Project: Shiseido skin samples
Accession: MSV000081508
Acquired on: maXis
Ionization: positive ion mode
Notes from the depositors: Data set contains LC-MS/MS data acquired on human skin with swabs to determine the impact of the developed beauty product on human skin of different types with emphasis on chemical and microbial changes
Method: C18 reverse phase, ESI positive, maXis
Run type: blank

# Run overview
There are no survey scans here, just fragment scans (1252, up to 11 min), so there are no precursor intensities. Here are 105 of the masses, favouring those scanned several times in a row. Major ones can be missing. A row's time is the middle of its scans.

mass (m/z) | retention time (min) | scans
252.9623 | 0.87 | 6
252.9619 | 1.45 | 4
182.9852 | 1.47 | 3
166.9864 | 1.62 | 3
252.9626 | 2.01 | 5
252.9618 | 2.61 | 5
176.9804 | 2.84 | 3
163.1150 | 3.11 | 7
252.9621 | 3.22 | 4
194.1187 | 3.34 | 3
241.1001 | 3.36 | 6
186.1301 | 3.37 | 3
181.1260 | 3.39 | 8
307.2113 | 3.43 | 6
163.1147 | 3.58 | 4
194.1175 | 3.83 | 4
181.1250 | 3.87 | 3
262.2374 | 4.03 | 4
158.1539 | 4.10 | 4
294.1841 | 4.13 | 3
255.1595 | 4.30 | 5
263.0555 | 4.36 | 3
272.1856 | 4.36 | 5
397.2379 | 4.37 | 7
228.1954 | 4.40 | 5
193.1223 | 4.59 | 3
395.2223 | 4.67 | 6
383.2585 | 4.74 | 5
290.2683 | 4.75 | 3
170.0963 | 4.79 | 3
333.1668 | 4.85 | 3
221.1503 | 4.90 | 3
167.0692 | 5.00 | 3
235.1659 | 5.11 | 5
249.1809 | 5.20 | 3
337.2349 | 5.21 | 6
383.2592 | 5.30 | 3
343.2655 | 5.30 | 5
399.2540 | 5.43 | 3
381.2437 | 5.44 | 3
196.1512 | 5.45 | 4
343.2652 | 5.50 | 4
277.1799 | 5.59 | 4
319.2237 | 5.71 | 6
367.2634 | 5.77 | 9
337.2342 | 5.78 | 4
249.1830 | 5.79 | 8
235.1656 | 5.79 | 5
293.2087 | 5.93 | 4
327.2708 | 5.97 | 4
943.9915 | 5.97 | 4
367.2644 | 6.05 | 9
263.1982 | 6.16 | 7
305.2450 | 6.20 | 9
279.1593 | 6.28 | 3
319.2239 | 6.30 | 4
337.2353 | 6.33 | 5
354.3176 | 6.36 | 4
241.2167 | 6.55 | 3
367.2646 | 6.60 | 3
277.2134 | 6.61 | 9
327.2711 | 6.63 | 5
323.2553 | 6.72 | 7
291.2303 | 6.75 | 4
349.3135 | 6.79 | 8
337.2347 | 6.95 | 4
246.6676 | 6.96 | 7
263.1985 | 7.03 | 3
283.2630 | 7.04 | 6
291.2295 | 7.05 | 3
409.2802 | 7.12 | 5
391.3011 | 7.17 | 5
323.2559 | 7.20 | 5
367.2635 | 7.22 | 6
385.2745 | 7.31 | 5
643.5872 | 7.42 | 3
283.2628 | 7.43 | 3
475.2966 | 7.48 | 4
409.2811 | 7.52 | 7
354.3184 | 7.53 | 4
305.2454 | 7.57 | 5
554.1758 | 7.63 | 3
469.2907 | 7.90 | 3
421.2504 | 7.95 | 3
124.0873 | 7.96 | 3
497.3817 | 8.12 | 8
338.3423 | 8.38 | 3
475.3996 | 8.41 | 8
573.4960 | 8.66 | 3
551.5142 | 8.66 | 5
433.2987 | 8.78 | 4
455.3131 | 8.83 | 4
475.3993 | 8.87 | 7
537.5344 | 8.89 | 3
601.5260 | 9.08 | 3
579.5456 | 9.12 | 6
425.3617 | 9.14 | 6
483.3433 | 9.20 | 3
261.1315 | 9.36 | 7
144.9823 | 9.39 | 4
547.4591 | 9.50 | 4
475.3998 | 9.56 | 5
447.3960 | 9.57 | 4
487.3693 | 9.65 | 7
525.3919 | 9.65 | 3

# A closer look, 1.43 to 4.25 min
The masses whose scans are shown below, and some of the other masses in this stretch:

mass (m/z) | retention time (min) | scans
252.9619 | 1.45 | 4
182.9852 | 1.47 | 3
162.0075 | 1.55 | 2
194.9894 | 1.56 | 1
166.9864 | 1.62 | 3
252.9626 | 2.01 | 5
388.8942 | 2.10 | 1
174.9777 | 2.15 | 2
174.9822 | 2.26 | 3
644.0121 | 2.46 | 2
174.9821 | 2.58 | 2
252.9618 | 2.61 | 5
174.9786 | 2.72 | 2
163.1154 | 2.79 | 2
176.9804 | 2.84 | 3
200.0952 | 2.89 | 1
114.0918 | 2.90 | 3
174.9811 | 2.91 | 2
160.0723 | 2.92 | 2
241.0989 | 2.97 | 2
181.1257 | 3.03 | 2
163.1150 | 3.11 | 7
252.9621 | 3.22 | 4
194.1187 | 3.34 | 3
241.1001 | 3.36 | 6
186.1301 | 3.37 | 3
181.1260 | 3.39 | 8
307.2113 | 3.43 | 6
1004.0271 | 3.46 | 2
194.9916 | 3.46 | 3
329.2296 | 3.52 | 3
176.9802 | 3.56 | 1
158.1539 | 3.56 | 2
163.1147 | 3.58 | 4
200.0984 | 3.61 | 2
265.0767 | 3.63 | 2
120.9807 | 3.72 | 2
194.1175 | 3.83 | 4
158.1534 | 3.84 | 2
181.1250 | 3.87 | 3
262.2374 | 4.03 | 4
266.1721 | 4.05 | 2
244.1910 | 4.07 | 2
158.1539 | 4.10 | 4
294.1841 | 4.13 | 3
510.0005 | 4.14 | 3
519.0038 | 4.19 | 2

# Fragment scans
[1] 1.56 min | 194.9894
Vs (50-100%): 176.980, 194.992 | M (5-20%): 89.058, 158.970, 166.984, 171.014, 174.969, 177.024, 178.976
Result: Ion formula probably C6H4NaO6+. A better scan would help confirm this.
Ranked candidates for C6H4O6 [M+Na]+:
  Tetrahydroxyquinone, O=C1C(O)=C(O)C(=O)C(O)=C1O: 0.11
  3,5-dihydroxy-4-oxo-4H-pyran-2-carboxylic acid, O=C(O)c1occ(O)c(=O)c1O: 0.05
  something else: 0.84

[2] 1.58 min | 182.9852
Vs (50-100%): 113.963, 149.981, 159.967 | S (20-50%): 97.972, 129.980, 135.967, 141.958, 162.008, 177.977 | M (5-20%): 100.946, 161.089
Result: Likely inorganic or metal-containing ion. A better scan would help confirm this.

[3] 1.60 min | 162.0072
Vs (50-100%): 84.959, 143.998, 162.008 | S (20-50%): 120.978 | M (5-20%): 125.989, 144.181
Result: Likely inorganic or metal-containing ion.

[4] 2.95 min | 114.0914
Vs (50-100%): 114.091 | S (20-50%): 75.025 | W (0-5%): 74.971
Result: Ion formula probably C6H12NO+. Another ion of the same compound would help confirm this.

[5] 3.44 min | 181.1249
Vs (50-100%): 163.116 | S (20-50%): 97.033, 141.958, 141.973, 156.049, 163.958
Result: Ion formula probably C8H21O2S+. A better scan would help confirm this. Much of the strong signal is not assigned to this ion.

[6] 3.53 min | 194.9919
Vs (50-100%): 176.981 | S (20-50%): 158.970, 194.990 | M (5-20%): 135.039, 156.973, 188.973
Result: Ion formula probably C6H4NaO6+. A better scan would help confirm this.
Peak assignments:
  156.973: C3H2NaO6+ (loss of C3H2)
  194.990: precursor

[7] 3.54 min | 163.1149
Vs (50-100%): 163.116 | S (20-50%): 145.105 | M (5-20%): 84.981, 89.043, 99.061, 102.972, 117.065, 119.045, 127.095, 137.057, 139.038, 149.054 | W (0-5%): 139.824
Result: Ion formula probably C8H19OS+. Another ion of the same compound would help confirm this.

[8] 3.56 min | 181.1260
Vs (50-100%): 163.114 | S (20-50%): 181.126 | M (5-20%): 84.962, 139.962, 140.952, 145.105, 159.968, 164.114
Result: Neutral losses: H2O to 163.114, 2 H2O to 145.105. No confident formula. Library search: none.

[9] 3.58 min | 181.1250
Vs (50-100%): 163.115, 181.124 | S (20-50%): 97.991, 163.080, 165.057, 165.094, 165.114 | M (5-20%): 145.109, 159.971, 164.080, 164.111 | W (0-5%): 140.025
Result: Ion formula probably C8H21O2S+. A better scan would help confirm this.

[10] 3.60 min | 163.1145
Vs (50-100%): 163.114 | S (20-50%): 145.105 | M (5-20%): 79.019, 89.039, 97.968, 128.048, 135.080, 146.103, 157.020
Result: Ion formula probably C8H19OS+. Another ion of the same compound would help confirm this.

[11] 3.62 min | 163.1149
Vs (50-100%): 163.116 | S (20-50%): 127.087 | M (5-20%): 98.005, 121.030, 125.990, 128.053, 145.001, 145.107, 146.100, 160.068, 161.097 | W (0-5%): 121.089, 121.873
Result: Ion formula probably C8H19OS+. Another ion of the same compound would help confirm this. Much of the strong signal is not assigned to this ion.

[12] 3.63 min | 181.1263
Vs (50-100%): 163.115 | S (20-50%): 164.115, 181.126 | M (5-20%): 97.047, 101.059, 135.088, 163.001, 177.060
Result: Ion formula probably C8H21O2S+. A better scan would help confirm this.
Peak assignments:
  163.115: C8H19OS+ (loss of H2O)
  181.126: precursor

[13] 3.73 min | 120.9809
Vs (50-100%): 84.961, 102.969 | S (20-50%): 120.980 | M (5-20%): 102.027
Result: Likely inorganic or metal-containing ion. A better scan would help confirm this.

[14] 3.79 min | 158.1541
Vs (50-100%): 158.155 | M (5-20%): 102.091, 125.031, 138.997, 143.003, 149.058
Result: Likely formula C9H19NO ([M+H]+, ion C9H20NO+).

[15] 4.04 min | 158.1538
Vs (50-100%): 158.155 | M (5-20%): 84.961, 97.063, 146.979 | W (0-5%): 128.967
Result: Ion formula probably C9H20NO+.

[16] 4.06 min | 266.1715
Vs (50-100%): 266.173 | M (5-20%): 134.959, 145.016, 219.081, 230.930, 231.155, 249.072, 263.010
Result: Ion formula probably C13H25NNaO3+. Another ion of the same compound would help confirm this.

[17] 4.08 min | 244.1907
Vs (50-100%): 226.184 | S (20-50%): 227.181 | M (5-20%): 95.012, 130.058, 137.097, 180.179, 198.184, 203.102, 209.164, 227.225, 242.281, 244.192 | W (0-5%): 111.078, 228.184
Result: Ion formula C13H26NO3+; adduct and structure open. A better scan would help confirm this.

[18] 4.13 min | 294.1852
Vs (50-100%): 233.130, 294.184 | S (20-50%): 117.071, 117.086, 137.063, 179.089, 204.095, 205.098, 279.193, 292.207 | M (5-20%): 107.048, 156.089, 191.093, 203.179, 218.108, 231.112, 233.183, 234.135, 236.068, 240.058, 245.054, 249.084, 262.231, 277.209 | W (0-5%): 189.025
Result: Ion formula probably C20H24NO+.

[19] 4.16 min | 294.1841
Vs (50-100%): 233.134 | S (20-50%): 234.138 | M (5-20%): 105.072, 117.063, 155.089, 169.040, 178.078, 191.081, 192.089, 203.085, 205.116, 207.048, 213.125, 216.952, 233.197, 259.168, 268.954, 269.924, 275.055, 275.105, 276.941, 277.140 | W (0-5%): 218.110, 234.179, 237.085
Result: Ion formula probably C20H24NO+.

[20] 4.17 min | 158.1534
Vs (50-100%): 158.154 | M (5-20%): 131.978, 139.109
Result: Ion formula probably C9H20NO+. A better scan would help confirm this.

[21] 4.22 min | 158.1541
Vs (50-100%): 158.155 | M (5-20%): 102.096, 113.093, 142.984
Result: Ion formula probably C9H20NO+.

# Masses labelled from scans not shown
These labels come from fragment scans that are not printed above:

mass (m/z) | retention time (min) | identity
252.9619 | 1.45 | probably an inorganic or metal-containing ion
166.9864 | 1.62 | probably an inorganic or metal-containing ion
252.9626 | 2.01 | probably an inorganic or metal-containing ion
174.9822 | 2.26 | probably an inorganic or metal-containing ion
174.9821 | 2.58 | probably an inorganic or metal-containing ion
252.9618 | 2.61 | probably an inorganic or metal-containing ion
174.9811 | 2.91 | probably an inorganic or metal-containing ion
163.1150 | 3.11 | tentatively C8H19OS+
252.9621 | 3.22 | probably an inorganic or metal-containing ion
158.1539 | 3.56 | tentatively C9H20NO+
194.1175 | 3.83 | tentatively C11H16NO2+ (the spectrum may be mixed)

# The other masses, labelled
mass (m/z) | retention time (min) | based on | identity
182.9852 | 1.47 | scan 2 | probably an inorganic or metal-containing ion
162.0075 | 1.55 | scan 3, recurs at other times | probably an inorganic or metal-containing ion (perhaps background, or a peak's tail)
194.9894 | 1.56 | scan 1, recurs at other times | tentatively C6H4NaO6+ (perhaps background, or a peak's tail)
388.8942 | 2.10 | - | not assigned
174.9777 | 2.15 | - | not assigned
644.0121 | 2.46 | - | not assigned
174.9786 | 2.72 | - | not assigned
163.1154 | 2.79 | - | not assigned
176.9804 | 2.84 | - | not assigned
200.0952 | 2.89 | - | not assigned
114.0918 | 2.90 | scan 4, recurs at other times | tentatively C6H12NO+ (perhaps background, or a peak's tail)
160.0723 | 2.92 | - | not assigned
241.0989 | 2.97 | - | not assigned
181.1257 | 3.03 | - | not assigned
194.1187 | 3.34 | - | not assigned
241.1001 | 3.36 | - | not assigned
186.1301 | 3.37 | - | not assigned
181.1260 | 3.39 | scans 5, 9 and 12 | tentatively C8H21O2S+ (the spectrum may be mixed)
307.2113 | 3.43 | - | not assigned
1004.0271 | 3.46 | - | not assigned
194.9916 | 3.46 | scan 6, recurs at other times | tentatively C6H4NaO6+ (perhaps background, or a peak's tail)
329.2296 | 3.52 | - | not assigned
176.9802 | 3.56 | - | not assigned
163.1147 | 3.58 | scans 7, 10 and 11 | tentatively C8H19OS+
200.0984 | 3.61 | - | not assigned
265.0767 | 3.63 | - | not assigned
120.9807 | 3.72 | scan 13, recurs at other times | probably an inorganic or metal-containing ion (perhaps background, or a peak's tail)
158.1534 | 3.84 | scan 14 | probably C9H19NO [M+H]+
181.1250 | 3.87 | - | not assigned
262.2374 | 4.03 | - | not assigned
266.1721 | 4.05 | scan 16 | tentatively C13H25NNaO3+
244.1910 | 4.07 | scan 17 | probably C13H26NO3+
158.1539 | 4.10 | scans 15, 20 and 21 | tentatively C9H20NO+
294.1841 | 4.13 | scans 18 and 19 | tentatively C20H24NO+
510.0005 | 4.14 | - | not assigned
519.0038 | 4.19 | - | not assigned